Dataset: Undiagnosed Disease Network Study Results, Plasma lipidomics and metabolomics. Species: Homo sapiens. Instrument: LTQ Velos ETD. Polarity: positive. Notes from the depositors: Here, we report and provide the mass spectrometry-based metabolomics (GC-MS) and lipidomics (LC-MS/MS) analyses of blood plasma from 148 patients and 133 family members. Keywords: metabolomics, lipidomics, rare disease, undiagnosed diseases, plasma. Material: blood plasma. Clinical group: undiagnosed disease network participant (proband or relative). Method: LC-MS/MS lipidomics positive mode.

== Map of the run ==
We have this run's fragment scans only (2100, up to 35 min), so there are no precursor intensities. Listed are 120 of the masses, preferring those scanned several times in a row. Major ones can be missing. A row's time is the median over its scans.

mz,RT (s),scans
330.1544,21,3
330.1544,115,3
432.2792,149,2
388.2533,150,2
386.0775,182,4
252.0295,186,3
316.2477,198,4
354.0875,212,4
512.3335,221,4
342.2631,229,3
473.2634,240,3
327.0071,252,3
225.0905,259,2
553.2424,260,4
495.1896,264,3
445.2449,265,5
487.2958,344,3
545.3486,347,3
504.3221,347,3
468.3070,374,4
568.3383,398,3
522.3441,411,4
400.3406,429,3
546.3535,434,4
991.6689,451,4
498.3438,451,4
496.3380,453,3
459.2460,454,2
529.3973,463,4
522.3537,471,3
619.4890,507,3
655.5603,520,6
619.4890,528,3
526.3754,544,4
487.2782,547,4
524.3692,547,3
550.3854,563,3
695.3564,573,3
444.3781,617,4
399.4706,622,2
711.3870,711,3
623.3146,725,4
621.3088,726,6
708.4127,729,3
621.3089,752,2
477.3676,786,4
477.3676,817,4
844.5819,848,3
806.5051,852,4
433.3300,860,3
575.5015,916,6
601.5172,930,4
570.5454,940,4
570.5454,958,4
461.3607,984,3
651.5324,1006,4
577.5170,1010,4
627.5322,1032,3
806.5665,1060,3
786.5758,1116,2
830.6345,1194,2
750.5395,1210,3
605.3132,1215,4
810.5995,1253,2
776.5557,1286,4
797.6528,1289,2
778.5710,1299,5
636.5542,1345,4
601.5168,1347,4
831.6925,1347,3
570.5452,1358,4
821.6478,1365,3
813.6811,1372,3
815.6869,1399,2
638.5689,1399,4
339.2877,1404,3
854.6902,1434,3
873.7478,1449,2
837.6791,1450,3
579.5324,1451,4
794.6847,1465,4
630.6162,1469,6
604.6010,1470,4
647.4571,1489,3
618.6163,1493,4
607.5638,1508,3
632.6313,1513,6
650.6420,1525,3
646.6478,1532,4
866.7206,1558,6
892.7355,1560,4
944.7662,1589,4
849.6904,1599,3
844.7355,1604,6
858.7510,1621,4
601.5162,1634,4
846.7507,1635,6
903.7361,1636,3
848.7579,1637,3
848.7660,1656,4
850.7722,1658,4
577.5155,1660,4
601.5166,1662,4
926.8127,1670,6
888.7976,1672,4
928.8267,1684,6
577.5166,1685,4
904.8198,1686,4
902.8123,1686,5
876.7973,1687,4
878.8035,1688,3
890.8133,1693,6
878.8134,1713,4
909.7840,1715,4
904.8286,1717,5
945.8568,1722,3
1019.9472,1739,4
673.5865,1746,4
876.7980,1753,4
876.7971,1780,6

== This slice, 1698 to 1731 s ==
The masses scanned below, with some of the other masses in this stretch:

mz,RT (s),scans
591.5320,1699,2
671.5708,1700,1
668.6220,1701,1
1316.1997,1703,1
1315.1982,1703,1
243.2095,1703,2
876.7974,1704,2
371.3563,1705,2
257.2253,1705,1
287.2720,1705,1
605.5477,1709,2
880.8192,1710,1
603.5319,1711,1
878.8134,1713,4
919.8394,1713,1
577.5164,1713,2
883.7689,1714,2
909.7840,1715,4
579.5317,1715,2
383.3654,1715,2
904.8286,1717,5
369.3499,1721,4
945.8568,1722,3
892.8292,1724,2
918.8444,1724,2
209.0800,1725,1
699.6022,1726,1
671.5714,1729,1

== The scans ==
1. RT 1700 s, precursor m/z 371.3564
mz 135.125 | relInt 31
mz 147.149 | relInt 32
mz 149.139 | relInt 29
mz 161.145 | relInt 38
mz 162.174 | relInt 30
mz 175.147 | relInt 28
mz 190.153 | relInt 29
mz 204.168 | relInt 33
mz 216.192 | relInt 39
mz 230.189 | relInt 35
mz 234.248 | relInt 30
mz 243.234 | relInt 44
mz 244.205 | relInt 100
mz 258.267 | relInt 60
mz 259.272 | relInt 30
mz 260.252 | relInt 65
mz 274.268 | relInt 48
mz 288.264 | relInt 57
By mass alone: 149.139 C5H17N4O+, 147.149 C7H19N2O+.

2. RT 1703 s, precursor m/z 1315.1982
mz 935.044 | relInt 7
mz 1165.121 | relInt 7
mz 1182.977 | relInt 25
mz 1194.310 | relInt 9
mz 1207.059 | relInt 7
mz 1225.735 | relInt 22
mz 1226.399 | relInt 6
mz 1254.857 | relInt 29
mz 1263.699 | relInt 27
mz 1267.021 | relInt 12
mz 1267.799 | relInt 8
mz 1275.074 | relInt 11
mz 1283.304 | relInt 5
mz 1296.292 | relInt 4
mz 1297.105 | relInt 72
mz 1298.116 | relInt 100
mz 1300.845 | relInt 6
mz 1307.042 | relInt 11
Composition C90H156NO4+; not identified further. Another ion of the same compound would help confirm this. Some main peaks are unassigned, so the spectrum may be mixed.

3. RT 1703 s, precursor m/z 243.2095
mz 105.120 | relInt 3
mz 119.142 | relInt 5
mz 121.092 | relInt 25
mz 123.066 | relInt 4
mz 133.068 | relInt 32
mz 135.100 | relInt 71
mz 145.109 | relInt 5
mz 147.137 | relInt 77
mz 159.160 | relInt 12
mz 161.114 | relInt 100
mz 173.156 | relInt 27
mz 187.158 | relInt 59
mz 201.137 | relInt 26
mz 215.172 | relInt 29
Composition C18H27+; not identified further. This scan alone may not settle the call. Some main peaks are unassigned, so the spectrum may be mixed.

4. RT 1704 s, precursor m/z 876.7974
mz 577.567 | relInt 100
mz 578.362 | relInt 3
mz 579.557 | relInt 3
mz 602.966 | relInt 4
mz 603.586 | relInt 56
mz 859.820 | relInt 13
Composition C55H106NO6+; not identified further. This scan alone may not settle the call.

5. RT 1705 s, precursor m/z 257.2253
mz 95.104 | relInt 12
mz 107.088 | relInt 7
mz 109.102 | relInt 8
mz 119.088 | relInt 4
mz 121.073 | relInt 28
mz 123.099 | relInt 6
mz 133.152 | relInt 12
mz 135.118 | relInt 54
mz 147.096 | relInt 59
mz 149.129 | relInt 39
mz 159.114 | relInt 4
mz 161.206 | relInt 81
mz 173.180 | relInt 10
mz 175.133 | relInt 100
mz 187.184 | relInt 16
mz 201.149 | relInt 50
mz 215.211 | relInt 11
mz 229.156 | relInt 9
Composition C19H29+; not identified further. This scan alone may not settle the call. Some main peaks are unassigned, so the spectrum may be mixed.

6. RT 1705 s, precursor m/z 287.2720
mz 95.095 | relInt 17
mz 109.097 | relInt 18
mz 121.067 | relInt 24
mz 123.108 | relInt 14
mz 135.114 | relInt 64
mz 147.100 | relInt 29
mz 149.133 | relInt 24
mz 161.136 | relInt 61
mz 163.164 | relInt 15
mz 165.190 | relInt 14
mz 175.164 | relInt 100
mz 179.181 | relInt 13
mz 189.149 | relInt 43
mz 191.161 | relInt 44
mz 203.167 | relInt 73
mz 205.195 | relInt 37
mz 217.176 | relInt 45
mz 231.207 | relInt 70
Composition C21H35+; not identified further. This scan alone may not settle the call. Some main peaks are unassigned, so the spectrum may be mixed.

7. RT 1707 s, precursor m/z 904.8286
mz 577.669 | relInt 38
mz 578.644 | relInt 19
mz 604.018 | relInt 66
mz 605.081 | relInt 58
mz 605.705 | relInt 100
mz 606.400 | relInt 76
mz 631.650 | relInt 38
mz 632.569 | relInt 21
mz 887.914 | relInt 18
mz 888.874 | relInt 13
Composition C57H110NO6+; not identified further. This scan alone may not settle the call. Some main peaks are unassigned, so the spectrum may be mixed.

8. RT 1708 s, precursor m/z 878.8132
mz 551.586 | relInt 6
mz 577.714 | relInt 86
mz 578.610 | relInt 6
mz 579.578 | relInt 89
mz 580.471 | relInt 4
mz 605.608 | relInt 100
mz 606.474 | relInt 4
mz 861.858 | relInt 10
Best ion formula, uncertain: C55H108NO6+.

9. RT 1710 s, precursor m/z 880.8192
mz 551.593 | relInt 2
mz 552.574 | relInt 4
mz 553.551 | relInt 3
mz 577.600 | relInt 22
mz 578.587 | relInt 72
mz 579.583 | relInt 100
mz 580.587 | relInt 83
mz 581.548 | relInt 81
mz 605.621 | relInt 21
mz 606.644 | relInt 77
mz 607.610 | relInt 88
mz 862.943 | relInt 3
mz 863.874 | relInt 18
Best ion formula, uncertain: C55H108NO6+. What was isolated is the M+2 isotope of that ion.

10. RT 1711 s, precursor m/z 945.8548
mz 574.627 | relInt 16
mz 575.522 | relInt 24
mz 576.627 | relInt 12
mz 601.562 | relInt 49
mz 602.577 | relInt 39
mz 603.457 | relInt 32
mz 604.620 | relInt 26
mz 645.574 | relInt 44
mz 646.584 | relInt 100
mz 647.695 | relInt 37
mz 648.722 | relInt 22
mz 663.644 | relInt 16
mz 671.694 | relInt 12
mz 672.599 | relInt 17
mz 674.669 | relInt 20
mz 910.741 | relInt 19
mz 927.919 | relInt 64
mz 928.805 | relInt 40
Best ion formula, uncertain: C59H113N2O6+. Another ion of the same compound would help confirm this.
Peak assignments: 574.627 = C40H80N+; 575.522 = C34H71O6+; 645.574 = C37H77N2O6+

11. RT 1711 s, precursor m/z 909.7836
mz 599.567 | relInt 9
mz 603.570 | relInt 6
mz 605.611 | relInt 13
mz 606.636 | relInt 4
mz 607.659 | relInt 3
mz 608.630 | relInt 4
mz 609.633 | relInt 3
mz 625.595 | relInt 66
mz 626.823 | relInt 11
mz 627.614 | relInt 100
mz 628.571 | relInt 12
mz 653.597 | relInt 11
Composition C57H106NaO6+; not identified further. This scan alone may not settle the call.

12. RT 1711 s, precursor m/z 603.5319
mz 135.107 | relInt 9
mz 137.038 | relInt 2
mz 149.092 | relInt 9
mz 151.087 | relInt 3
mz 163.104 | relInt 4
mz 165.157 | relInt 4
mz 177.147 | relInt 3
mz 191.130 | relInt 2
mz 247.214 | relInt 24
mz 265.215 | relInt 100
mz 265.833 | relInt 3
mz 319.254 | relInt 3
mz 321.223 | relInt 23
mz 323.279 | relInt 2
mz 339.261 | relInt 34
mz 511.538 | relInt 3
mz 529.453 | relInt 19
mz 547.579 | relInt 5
Best ion formula, uncertain: C39H71O4+. This scan alone may not settle the call.
Peak assignments: 265.215 = C17H29O2+

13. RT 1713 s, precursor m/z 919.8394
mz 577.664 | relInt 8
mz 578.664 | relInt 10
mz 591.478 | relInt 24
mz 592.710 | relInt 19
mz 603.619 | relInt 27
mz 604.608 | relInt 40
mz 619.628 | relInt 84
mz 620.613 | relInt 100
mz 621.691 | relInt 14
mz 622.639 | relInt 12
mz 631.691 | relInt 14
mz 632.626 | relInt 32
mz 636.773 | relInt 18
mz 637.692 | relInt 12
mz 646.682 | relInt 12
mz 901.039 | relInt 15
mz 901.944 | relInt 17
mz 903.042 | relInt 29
Best ion formula, uncertain: C57H111N2O6+. Another ion of the same compound would help confirm this.

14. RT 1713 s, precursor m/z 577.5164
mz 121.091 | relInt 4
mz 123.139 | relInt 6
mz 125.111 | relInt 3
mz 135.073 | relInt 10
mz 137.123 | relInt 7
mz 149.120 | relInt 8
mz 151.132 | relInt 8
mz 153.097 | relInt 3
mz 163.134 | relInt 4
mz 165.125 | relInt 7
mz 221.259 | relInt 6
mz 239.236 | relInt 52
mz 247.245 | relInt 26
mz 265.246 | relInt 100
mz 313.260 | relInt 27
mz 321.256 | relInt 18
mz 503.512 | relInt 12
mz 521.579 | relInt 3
Best ion formula, uncertain: C37H69O4+. This scan alone may not settle the call.

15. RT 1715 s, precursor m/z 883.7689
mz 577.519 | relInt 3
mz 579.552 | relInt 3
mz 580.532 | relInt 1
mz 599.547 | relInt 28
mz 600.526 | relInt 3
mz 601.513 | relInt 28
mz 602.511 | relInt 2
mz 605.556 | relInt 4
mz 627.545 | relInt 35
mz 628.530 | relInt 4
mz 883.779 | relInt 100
Composition C55H104NaO6+; not identified further. This scan alone may not settle the call.

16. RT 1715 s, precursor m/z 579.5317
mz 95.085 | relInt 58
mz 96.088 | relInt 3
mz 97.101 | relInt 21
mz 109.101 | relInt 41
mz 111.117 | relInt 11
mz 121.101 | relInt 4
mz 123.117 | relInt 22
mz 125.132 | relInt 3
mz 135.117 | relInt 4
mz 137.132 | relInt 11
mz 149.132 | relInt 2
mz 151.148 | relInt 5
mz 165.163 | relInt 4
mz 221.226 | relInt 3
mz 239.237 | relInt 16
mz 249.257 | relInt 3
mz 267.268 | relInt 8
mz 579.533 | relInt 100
Best ion formula, uncertain: C37H71O4+.
Peak assignments: 95.085 = C7H11+; 97.101 = C7H13+; 109.101 = C8H13+; 111.117 = C8H15+; 121.101 = C9H13+; 123.117 = C9H15+; 125.132 = C9H17+; 135.117 = C10H15+; 137.132 = C10H17+; 149.132 = C11H17+; 151.148 = C11H19+; 165.163 = C12H21+; 221.226 = C16H29+; 239.237 = C16H31O+; 249.257 = C18H33+; 267.268 = C18H35O+; 579.533 = C37H71O4+ (precursor)

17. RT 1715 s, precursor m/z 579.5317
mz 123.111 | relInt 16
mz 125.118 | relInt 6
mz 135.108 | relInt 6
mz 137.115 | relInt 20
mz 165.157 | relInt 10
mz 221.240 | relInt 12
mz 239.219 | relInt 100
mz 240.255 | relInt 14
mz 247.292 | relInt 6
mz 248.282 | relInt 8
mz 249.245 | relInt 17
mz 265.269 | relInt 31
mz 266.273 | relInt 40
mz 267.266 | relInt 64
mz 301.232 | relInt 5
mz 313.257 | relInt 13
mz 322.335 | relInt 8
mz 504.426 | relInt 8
Composition C37H71O4+; not identified further. This scan alone may not settle the call.

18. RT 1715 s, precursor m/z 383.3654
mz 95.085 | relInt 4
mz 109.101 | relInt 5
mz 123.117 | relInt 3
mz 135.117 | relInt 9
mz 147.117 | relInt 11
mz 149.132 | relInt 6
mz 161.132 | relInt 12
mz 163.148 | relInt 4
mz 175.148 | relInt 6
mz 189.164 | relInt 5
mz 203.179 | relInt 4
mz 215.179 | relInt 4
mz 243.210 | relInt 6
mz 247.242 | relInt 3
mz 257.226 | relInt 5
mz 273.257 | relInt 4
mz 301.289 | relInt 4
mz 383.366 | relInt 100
Composition C28H47+; not identified further. Class: Steroids and steroid derivatives.
Peak assignments: 95.085 = C7H11+; 109.101 = C8H13+; 123.117 = C9H15+; 135.117 = C10H15+; 147.117 = C11H15+; 149.132 = C11H17+; 161.132 = C12H17+; 163.148 = C12H19+; 175.148 = C13H19+; 189.164 = C14H21+; 203.179 = C15H23+; 215.179 = C16H23+; 243.210 = C18H27+; 247.242 = C18H31+; 257.226 = C19H29+; 273.257 = C20H33+; 301.289 = C22H37+ (C6H10 lost); 383.366 = C28H47+ (precursor)

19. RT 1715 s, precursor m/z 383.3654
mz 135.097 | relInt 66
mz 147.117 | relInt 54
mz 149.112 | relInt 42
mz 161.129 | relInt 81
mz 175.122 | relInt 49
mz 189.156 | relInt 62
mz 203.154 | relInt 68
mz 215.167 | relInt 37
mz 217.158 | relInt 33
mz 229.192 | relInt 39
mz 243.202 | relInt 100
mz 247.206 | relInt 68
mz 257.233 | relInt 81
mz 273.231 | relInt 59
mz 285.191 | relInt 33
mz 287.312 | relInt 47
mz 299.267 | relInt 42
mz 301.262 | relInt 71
Composition C28H47+; not identified further. This scan alone may not settle the call. Some main peaks are unassigned, so the spectrum may be mixed.

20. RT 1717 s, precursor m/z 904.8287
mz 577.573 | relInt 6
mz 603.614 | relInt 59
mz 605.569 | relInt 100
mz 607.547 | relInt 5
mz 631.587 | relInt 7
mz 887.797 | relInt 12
Best ion formula, uncertain: C57H110NO6+. This scan alone may not settle the call.

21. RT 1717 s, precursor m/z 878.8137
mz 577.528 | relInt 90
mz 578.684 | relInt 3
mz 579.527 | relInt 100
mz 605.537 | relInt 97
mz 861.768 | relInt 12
Best ion formula, uncertain: C55H108NO6+. This scan alone may not settle the call.

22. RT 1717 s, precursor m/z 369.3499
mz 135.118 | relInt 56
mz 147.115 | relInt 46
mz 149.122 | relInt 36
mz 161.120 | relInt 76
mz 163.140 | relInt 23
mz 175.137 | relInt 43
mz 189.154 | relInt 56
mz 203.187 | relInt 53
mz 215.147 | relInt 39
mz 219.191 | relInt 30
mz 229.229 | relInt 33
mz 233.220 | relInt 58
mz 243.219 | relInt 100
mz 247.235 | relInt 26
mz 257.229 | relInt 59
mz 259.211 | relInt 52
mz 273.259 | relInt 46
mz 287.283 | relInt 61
Composition C27H45+; not identified further. This scan alone may not settle the call. Some main peaks are unassigned, so the spectrum may be mixed.

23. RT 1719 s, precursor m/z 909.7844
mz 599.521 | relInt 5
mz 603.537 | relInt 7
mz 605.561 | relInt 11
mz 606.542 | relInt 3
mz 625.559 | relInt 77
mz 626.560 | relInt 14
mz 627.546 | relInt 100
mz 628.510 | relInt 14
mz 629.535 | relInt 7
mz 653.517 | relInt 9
Composition C57H106NaO6+; not identified further. This scan alone may not settle the call.

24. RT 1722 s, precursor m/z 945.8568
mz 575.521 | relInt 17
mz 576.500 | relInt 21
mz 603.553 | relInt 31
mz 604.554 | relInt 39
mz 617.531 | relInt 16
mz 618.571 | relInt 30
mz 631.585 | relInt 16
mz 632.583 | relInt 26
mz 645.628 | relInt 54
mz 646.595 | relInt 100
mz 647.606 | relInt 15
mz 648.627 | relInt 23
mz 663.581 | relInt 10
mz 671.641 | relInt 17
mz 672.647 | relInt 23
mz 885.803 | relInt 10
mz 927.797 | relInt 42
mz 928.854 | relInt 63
Best ion formula, uncertain: C59H113N2O6+. Another ion of the same compound would help confirm this.
Peak assignments: 575.521 = C34H71O6+; 603.553 = C36H75O6+; 604.554 = C38H72N2O3+•; 631.585 = C38H79O6+; 632.583 = C37H78NO6+; 645.628 = C42H81N2O2+; 646.595 = C38H80NO6+; 647.606 = C41H79N2O3+; 648.627 = C42H82NO3+; 672.647 = C41H86NO5+; 928.854 = C59H112N2O5+•

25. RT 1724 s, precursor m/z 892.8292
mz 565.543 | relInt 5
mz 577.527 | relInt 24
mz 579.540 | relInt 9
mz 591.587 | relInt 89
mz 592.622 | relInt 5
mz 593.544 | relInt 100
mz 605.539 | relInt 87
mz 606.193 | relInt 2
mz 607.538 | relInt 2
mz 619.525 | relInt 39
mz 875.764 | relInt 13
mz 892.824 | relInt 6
Composition C56H110NO6+; not identified further.

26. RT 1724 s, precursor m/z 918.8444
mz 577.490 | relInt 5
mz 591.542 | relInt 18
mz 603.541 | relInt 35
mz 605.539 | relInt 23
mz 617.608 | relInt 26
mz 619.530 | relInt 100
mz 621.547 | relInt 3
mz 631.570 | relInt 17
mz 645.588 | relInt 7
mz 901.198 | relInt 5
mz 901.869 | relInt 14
Composition C58H112NO6+; not identified further. Class: Glycerolipids. This scan alone may not settle the call.
Peak assignments: 619.530 = C39H71O5+

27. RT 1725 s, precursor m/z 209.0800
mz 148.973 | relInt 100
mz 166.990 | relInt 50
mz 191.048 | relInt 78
Best ion formula, uncertain: C11H13O4+. Some main peaks are unassigned, so the spectrum may be mixed.

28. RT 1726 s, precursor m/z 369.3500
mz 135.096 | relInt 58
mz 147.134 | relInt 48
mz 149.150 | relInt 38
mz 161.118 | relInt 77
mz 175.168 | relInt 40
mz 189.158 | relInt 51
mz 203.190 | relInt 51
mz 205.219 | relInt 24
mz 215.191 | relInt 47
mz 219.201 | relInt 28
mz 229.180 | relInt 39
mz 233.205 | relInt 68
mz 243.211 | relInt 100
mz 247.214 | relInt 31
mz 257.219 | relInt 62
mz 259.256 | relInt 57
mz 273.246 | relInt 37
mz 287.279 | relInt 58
Best ion formula, uncertain: C27H45+. Some main peaks are unassigned, so the spectrum may be mixed.

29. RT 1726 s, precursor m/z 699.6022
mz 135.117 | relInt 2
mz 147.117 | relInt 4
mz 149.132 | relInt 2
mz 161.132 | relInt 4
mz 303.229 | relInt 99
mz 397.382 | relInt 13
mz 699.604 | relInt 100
[M+Na]+ of C47H80O2; probably SE 29:1/18:2, CCCCCC=CCC=CCCCCCCCC(=O)OC1CCC2(C)C(=CCC3C2CCC2(C)C(C(C)CCC(CC)C(C)C)CCC32)C1 or a near isomer.
Peak assignments: 161.132 = C12H17+; 303.229 = C18H32NaO2+; 397.382 = C29H49+; 699.604 = C47H80NaO2+ (precursor)

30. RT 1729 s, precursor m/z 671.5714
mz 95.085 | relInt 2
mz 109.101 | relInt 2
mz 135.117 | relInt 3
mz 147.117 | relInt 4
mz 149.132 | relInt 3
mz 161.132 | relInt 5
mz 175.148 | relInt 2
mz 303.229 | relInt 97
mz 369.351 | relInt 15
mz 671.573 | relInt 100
A weak lead: CE 18:2, C45H76O2, [M+Na]+.
Peak assignments: 147.117 = C11H15+; 161.132 = C12H17+; 303.229 = C18H32NaO2+; 369.351 = C27H45+; 671.573 = C45H76NaO2+ (precursor)

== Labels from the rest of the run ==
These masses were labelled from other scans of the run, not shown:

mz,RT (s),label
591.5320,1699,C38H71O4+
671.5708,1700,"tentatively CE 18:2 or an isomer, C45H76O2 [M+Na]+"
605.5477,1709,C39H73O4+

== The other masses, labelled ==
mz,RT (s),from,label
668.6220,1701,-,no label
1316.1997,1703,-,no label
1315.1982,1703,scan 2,probably C90H156NO4+ (the spectrum may be mixed)
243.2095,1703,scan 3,probably C18H27+ (the spectrum may be mixed)
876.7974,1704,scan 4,probably C55H106NO6+
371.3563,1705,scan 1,no label
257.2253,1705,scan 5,probably C19H29+ (the spectrum may be mixed)
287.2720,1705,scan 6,probably C21H35+ (the spectrum may be mixed)
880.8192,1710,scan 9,perhaps an isotope peak of C55H108NO6+
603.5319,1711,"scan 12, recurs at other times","tentatively C39H71O4+ (perhaps background, or a peak's tail)"
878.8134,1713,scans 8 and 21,tentatively C55H108NO6+
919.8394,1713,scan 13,tentatively C57H111N2O6+
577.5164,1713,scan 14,tentatively C37H69O4+
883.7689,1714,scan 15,probably C55H104NaO6+
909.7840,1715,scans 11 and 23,probably C57H106NaO6+
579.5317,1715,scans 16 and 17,tentatively C37H71O4+
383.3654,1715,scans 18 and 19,C28H47+
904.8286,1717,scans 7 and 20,probably C57H110NO6+ (the spectrum may be mixed)
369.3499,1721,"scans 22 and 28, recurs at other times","probably C27H45+ (the spectrum may be mixed) (perhaps background, or a peak's tail)"
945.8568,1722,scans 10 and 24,tentatively C59H113N2O6+
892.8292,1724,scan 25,probably C56H110NO6+
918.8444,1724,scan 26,probably C58H112NO6+
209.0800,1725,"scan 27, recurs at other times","tentatively C11H13O4+ (the spectrum may be mixed) (perhaps background, or a peak's tail)"
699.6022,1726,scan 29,"likely SE 29:1/18:2 or an isomer, C47H80O2 [M+Na]+"
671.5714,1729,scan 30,"tentatively CE 18:2, C45H76O2 [M+Na]+"